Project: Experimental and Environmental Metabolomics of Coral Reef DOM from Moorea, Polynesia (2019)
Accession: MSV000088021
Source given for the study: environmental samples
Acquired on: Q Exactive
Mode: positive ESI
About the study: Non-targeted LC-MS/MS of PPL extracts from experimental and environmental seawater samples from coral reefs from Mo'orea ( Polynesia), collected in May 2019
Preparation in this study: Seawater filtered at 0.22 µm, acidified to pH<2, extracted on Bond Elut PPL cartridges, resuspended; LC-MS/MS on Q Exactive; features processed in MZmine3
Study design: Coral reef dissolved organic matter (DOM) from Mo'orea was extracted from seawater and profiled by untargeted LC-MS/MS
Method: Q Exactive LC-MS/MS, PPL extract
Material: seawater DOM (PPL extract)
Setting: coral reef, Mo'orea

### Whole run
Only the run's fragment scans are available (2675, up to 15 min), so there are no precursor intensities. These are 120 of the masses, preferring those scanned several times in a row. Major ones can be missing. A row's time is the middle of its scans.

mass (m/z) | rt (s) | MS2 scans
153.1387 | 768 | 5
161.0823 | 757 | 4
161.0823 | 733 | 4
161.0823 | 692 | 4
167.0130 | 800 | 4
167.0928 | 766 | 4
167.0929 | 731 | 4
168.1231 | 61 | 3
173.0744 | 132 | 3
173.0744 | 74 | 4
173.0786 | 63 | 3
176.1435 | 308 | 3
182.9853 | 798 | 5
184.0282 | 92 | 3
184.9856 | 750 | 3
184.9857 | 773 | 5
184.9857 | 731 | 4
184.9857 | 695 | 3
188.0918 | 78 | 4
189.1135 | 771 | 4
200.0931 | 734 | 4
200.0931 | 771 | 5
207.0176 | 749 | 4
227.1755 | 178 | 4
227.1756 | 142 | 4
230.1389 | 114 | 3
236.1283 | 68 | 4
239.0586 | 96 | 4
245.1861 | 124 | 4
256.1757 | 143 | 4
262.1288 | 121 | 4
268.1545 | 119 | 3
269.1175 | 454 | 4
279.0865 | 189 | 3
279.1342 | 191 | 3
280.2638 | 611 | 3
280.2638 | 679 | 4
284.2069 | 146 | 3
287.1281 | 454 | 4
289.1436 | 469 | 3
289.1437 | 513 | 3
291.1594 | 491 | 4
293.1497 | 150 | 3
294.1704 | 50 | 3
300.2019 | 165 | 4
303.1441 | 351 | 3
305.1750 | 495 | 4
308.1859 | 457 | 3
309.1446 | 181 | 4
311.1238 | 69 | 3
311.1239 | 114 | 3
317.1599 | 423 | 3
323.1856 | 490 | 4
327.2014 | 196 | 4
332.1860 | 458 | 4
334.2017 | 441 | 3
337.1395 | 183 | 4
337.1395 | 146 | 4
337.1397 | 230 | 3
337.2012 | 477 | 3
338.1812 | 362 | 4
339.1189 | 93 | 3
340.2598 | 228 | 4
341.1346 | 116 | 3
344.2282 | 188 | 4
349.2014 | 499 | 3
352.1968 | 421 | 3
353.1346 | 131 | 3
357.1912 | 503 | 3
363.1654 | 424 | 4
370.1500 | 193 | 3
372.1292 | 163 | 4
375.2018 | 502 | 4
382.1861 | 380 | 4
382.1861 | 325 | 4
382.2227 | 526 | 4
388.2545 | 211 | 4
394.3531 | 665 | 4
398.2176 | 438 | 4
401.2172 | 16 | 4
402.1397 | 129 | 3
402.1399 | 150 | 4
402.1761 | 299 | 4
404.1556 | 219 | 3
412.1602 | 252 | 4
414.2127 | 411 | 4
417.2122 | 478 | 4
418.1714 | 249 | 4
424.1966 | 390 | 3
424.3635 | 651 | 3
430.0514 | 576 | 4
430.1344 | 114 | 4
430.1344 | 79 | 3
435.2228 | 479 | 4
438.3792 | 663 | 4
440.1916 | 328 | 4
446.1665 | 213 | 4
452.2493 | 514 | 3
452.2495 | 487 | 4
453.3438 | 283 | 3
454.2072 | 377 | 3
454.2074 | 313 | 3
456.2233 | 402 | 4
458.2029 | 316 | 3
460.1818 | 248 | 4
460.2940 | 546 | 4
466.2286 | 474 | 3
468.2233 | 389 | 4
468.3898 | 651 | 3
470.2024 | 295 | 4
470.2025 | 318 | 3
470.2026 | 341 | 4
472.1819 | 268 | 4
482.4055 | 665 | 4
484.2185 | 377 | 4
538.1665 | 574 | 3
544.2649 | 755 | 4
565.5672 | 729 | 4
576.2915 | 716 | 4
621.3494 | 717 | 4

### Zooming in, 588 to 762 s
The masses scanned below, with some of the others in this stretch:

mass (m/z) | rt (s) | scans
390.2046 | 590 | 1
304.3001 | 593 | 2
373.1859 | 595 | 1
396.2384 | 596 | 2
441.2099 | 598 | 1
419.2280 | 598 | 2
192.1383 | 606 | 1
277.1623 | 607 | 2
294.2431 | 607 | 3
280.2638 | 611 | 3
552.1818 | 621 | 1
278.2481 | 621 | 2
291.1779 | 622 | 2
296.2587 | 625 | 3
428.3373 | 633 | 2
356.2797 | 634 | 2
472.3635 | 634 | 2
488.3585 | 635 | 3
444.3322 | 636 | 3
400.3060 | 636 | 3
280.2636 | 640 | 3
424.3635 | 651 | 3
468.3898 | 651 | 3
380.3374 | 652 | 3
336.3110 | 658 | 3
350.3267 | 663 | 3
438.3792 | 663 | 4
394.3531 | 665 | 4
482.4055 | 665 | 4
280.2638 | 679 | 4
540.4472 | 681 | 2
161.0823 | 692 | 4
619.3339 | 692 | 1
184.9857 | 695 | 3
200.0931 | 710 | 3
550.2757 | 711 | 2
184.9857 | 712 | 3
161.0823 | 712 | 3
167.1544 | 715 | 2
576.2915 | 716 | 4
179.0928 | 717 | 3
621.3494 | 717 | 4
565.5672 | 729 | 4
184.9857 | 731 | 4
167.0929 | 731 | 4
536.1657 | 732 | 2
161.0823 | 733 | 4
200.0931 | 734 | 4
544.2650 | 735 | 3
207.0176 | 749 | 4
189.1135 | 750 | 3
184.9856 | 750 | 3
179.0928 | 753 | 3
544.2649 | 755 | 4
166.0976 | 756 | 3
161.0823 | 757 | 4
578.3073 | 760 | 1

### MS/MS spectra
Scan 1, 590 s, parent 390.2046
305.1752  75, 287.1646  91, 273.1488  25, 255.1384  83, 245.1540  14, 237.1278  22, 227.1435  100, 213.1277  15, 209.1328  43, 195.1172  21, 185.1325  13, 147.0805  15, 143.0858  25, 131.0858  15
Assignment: Ion formula probably C23H29NNaO3+. This ion alone may not settle the call.
Assigned peaks:
m/z 305.1752 C19H24NNaO+•
m/z 287.1646 C18H23O3+
m/z 273.1488 C17H21O3+
m/z 255.1384 C17H19O2+
m/z 245.1540 C16H21O2+
m/z 237.1278 C17H17O+
m/z 227.1435 C16H19O+
m/z 213.1277 C15H17O+
m/z 209.1328 C16H17+
m/z 195.1172 C15H15+
m/z 185.1325 C14H17+
m/z 147.0805 C10H11O+
m/z 143.0858 C11H11+
m/z 131.0858 C10H11+

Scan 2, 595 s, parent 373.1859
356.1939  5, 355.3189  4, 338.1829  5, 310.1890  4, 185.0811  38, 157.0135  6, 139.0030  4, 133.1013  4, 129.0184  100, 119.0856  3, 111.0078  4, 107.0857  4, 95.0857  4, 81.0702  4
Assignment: Composition C18H29O8+; not identified further. Class: Carboxylic acids and derivatives.
Assigned peaks:
m/z 185.0811 C9H13O4+
m/z 157.0135 C6H5O5+
m/z 129.0184 C5H5O4+
m/z 111.0078 C5H3O3+

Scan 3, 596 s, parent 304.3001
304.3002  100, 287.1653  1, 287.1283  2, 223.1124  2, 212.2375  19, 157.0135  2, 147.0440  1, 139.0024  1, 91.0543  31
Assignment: [M]+ of C21H38N: Benzododecinium, CCCCCCCCCCCC[N+](C)(C)Cc1ccccc1, or an isomer much like it. Class: Benzene and substituted derivatives.
Assigned peaks:
m/z 304.3002 C21H38N+ (precursor)
m/z 212.2375 C14H30N+ loss of C7H8
m/z 91.0543 C7H7+

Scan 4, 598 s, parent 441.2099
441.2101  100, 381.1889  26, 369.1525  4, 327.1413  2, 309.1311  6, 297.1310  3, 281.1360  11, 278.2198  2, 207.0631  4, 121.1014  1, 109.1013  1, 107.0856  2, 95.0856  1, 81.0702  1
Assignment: C20H34NaO9+; most likely C20H34O9 as [M+Na]+. No structure assigned.
Assigned peaks:
m/z 441.2101 C20H34NaO9+ (precursor)
m/z 381.1889 C18H30NaO7+ loss of C2H4O2
m/z 369.1525 C16H26NaO8+ loss of C4H8O
m/z 327.1413 C14H24NaO7+
m/z 309.1311 C14H22NaO6+
m/z 297.1310 C13H22NaO6+
m/z 281.1360 C13H22NaO5+
m/z 207.0631 C9H12NaO4+
m/z 121.1014 C9H13+
m/z 109.1013 C8H13+
m/z 107.0856 C8H11+
m/z 95.0856 C7H11+
m/z 81.0702 C6H9+

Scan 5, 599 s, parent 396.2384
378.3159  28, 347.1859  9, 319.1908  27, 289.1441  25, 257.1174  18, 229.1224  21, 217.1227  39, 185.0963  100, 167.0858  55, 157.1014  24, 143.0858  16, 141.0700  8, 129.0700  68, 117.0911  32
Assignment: C21H34NO6+; most likely C21H30O6 as [M+NH4]+. No structure assigned.
Assigned peaks:
m/z 347.1859 C20H27O5+
m/z 319.1908 C19H27O4+ loss of C2H7NO2
m/z 217.1227 C14H17O2+
m/z 185.0963 C13H13O+
m/z 167.0858 C13H11+
m/z 157.1014 C12H13+
m/z 143.0858 C11H11+
m/z 141.0700 C11H9+
m/z 129.0700 C10H9+
m/z 117.0911 C6H13O2+

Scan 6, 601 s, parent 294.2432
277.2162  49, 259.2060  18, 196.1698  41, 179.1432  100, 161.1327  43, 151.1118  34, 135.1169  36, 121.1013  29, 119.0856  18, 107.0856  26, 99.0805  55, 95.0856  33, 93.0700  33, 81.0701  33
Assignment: Composition C18H32NO2+; not identified further.
Assigned peaks:
m/z 277.2162 C18H29O2+ loss of NH3
m/z 259.2060 C18H27O+ loss of H2O + NH3
m/z 196.1698 C12H22NO+ loss of C6H10O
m/z 179.1432 C12H19O+
m/z 161.1327 C12H17+
m/z 151.1118 C10H15O+
m/z 135.1169 C10H15+
m/z 121.1013 C9H13+
m/z 119.0856 C9H11+
m/z 107.0856 C8H11+
m/z 99.0805 C6H11O+
m/z 95.0856 C7H11+
m/z 93.0700 C7H9+
m/z 81.0701 C6H9+

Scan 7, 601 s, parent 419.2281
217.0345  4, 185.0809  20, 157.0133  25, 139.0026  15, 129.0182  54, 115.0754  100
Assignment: Comes out with scan 4, and the two masses fit one molecule, C20H34O9, as [M+Na]+ there and [M+H]+ here. Tentatively CCCCOC(=O)COC(=O)CC(O)(CC(=O)OCCCC)C(=O)OCCCC or a related isomer (C20H34O9, [M+H]+). Class: Carboxylic acids and derivatives.
Assigned peaks:
m/z 217.0345 C8H9O7+
m/z 185.0809 C9H13O4+
m/z 157.0133 C6H5O5+
m/z 129.0182 C5H5O4+
m/z 115.0754 C6H11O2+

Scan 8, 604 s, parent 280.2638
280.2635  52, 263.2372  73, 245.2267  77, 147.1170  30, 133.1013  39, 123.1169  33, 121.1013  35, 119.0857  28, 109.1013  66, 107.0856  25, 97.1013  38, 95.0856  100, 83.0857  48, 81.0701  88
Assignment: Composition C18H34NO+; not identified further. Class: Fatty Acyls.
Assigned peaks:
m/z 280.2635 C18H34NO+ (precursor)
m/z 263.2372 C18H31O+ loss of NH3
m/z 245.2267 C18H29+ loss of H2O + NH3
m/z 147.1170 C11H15+
m/z 133.1013 C10H13+
m/z 123.1169 C9H15+
m/z 121.1013 C9H13+
m/z 119.0857 C9H11+
m/z 109.1013 C8H13+
m/z 107.0856 C8H11+
m/z 97.1013 C7H13+
m/z 95.0856 C7H11+
m/z 83.0857 C6H11+
m/z 81.0701 C6H9+

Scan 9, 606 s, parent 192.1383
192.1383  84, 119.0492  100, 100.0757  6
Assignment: Composition C12H18NO+; not identified further. Class: Benzene and substituted derivatives.
Assigned peaks:
m/z 192.1383 C12H18NO+ (precursor)
m/z 119.0492 C8H7O+ loss of C4H11N
m/z 100.0757 C5H10NO+ loss of C7H8

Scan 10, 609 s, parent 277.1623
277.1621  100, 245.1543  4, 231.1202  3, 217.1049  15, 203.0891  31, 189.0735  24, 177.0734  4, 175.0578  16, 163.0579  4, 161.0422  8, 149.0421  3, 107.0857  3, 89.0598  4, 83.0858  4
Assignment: Composition C17H25OS+; not identified further.
Assigned peaks:
m/z 277.1621 C17H25OS+ (precursor)
m/z 231.1202 C15H19S+ loss of C2H6O
m/z 217.1049 C14H17S+ loss of C3H8O
m/z 203.0891 C13H15S+ loss of C4H10O
m/z 189.0735 C12H13S+ loss of C5H12O
m/z 177.0734 C11H13S+
m/z 175.0578 C11H11S+
m/z 163.0579 C10H11S+
m/z 161.0422 C10H9S+
m/z 149.0421 C9H9S+
m/z 107.0857 C8H11+
m/z 83.0858 C6H11+

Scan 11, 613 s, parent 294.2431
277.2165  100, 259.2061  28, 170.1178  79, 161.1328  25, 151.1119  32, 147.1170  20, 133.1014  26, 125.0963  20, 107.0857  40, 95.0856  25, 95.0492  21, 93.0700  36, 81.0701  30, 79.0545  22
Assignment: Composition C18H32NO2+; not identified further.
Assigned peaks:
m/z 277.2165 C18H29O2+ loss of NH3
m/z 259.2061 C18H27O+ loss of H2O + NH3
m/z 170.1178 C9H16NO2+
m/z 161.1328 C12H17+
m/z 151.1119 C10H15O+
m/z 147.1170 C11H15+
m/z 133.1014 C10H13+
m/z 125.0963 C8H13O+
m/z 107.0857 C8H11+
m/z 95.0856 C7H11+
m/z 95.0492 C6H7O+
m/z 93.0700 C7H9+
m/z 81.0701 C6H9+
m/z 79.0545 C6H7+

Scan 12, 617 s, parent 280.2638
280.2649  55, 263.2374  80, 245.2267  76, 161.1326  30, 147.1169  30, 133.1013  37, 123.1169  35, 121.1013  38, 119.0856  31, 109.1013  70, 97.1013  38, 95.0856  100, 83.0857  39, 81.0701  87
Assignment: Composition C18H34NO+; not identified further. Class: Fatty Acyls.
Assigned peaks:
m/z 280.2649 C18H34NO+ (precursor)
m/z 263.2374 C18H31O+ loss of NH3
m/z 245.2267 C18H29+ loss of H2O + NH3
m/z 147.1169 C11H15+
m/z 133.1013 C10H13+
m/z 123.1169 C9H15+
m/z 121.1013 C9H13+
m/z 119.0856 C9H11+
m/z 109.1013 C8H13+
m/z 97.1013 C7H13+
m/z 95.0856 C7H11+
m/z 83.0857 C6H11+
m/z 81.0701 C6H9+

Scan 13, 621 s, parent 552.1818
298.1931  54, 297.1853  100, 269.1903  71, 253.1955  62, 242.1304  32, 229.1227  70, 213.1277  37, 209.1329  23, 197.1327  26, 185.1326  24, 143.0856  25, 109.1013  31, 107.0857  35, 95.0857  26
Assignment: Fragments with one fitting formula: 143.0856 C11H11+, 109.1013 C8H13+, 107.0857 C8H11+, 95.0857 C7H11+. No formula scored well. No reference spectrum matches.

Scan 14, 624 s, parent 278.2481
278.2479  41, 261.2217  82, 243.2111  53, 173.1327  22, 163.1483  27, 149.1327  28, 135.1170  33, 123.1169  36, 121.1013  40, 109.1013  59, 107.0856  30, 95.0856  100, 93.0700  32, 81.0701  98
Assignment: Composition C18H32NO+; not identified further.
Assigned peaks:
m/z 278.2479 C18H32NO+ (precursor)
m/z 261.2217 C18H29O+ loss of NH3
m/z 243.2111 C18H27+ loss of H2O + NH3
m/z 163.1483 C12H19+
m/z 149.1327 C11H17+
m/z 135.1170 C10H15+
m/z 123.1169 C9H15+
m/z 121.1013 C9H13+
m/z 109.1013 C8H13+
m/z 107.0856 C8H11+
m/z 95.0856 C7H11+
m/z 93.0700 C7H9+
m/z 81.0701 C6H9+

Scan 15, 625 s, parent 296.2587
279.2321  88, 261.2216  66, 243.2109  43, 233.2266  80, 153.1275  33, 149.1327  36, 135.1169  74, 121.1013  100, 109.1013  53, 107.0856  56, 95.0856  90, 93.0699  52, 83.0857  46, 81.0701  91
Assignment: Composition C18H34NO2+; not identified further.
Assigned peaks:
m/z 279.2321 C18H31O2+ loss of NH3
m/z 261.2216 C18H29O+ loss of H2O + NH3
m/z 243.2109 C18H27+ loss of 2 H2O + NH3
m/z 233.2266 C17H29+ loss of CH5NO2
m/z 153.1275 C10H17O+
m/z 149.1327 C11H17+
m/z 135.1169 C10H15+
m/z 121.1013 C9H13+
m/z 109.1013 C8H13+
m/z 107.0856 C8H11+
m/z 95.0856 C7H11+
m/z 93.0699 C7H9+
m/z 83.0857 C6H11+
m/z 81.0701 C6H9+

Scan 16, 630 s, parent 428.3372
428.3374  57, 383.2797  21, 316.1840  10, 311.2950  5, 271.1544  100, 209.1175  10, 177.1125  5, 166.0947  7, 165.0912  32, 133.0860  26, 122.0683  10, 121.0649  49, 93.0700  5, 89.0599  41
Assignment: C24H46NO5+; most likely C24H42O5 as [M+NH4]+. No structure assigned. Class: Benzene and substituted derivatives.
Assigned peaks:
m/z 428.3374 C24H46NO5+ (precursor)
m/z 383.2797 C22H39O5+ loss of C2H7N
m/z 311.2950 C20H39O2+
m/z 271.1544 C14H23O5+
m/z 209.1175 C12H17O3+
m/z 165.0912 C10H13O2+
m/z 121.0649 C8H9O+
m/z 93.0700 C7H9+

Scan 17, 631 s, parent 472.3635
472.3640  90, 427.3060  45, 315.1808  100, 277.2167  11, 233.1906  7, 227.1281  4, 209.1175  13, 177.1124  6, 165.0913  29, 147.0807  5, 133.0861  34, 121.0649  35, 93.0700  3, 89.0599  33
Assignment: Composition C26H50NO6+; not identified further. Class: Benzene and substituted derivatives.
Assigned peaks:
m/z 472.3640 C26H50NO6+ (precursor)
m/z 427.3060 C24H43O6+ loss of C2H7N
m/z 315.1808 C16H27O6+
m/z 233.1906 C16H25O+
m/z 209.1175 C12H17O3+
m/z 165.0913 C10H13O2+
m/z 147.0807 C10H11O+
m/z 121.0649 C8H9O+

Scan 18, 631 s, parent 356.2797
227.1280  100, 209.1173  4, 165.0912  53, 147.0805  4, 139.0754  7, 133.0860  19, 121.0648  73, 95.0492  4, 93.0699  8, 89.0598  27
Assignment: Composition C20H38NO4+; not identified further. Class: Benzene and substituted derivatives.
Assigned peaks:
m/z 227.1280 C12H19O4+
m/z 165.0912 C10H13O2+
m/z 147.0805 C10H11O+
m/z 139.0754 C8H11O2+
m/z 121.0648 C8H9O+
m/z 93.0699 C7H9+

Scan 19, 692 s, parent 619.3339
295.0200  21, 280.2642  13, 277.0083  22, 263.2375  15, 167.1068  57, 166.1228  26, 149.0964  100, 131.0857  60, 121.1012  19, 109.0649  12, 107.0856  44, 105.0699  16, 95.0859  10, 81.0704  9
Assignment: Fragments with one fitting formula: 166.1228 C10H16NO+, 149.0964 C10H13O+, 131.0857 C10H11+, 121.1012 C9H13+, 109.0649 C7H9O+, 107.0856 C8H11+, 105.0699 C8H9+, 95.0859 C7H11+, 81.0704 C6H9+. No formula scored well. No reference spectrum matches.

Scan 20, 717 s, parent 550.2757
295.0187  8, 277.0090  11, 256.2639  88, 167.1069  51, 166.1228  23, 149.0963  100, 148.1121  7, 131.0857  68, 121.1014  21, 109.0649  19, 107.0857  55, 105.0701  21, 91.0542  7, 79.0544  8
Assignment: Fragments with one fitting formula: 167.1069 C10H15O2+, 166.1228 C10H16NO+, 149.0963 C10H13O+, 148.1121 C10H14N+, 131.0857 C10H11+, 121.1014 C9H13+, 109.0649 C7H9O+, 107.0857 C8H11+, 105.0701 C8H9+, 91.0542 C7H7+, 79.0544 C6H7+. Candidate ion formulas, none certain: C23H46NNaO10P+ 0.24; C27H40N3O9+ 0.10. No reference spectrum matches.

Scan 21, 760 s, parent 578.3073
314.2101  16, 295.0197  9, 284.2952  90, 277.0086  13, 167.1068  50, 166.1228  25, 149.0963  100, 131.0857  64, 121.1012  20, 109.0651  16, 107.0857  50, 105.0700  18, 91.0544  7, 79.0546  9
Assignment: Fragments with one fitting formula: 167.1068 C10H15O2+, 166.1228 C10H16NO+, 149.0963 C10H13O+, 131.0857 C10H11+, 121.1012 C9H13+, 109.0651 C7H9O+, 107.0857 C8H11+, 105.0700 C8H9+, 91.0544 C7H7+, 79.0546 C6H7+. Candidate ion formulas, none certain: C29H44N3O9+ 0.49; C25H50NNaO10P+ 0.21. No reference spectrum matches.

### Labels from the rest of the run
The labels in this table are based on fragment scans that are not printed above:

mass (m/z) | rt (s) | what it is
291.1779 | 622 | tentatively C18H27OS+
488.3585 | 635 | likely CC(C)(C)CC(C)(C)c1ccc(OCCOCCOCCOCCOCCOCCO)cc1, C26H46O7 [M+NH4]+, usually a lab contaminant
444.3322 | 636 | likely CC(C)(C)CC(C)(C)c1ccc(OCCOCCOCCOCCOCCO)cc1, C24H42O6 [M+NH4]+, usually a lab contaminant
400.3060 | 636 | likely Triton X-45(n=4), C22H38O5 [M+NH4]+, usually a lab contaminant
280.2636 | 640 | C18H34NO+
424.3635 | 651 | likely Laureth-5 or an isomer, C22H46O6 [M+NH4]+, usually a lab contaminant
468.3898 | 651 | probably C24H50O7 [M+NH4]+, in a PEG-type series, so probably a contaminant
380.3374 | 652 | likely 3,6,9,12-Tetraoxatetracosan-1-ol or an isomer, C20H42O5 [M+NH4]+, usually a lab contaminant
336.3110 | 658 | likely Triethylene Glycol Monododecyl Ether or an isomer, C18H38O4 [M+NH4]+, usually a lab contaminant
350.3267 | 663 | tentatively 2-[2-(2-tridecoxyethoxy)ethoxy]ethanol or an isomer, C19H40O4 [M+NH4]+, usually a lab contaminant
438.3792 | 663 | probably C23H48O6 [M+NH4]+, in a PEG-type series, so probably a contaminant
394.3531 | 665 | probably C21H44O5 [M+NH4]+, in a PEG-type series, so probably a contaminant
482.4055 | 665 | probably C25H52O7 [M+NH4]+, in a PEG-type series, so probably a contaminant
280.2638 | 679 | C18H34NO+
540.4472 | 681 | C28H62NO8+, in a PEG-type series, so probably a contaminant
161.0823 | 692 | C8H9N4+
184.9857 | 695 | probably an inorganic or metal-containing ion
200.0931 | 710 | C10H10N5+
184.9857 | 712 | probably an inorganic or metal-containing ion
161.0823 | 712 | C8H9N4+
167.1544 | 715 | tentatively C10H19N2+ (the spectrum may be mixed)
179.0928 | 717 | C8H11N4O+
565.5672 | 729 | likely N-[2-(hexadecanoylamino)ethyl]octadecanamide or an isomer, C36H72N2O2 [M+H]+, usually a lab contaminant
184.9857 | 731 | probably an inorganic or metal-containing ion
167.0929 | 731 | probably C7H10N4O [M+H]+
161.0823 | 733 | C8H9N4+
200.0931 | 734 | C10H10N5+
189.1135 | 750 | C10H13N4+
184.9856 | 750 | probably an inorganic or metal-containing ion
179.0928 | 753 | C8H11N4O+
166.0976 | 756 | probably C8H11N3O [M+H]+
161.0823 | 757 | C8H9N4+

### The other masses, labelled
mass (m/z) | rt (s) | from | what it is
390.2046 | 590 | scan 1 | tentatively C23H29NNaO3+
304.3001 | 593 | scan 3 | Benzododecinium or an isomer, C21H38N [M]+, usually a lab contaminant
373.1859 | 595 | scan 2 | C18H29O8+
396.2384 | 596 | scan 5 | probably C21H30O6 [M+NH4]+
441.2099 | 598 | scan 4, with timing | probably [M+Na]+ of the molecule that gives 419.2280 (C20H34O9), usually a lab contaminant
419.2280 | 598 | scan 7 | tentatively CCCCOC(=O)COC(=O)CC(O)(CC(=O)OCCCC)C(=O)OCCCC or an isomer, C20H34O9 [M+H]+, usually a lab contaminant
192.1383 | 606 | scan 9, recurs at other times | C12H18NO+ (perhaps background, or a peak's tail)
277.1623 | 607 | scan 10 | C17H25OS+
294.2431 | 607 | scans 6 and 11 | C18H32NO2+
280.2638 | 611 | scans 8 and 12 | C18H34NO+
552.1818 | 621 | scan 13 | not assigned
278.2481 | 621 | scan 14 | C18H32NO+
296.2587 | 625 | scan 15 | C18H34NO2+
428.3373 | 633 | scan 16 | probably C24H42O5 [M+NH4]+
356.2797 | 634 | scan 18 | C20H38NO4+, in a PEG-type series, so probably a contaminant
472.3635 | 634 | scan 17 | C26H50NO6+
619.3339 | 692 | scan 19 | not assigned
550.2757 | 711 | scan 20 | not assigned
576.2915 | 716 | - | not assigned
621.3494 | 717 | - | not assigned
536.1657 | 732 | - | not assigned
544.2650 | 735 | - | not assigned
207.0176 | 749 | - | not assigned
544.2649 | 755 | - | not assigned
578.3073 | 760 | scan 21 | not assigned

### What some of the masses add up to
- At 598 s, 2 masses probably come from one molecule, tentatively CCCCOC(=O)COC(=O)CC(O)(CC(=O)OCCCC)C(=O)OCCCC or an isomer (C20H34O9), usually a lab contaminant: 419.2280 [M+H]+ and 441.2099 [M+Na]+.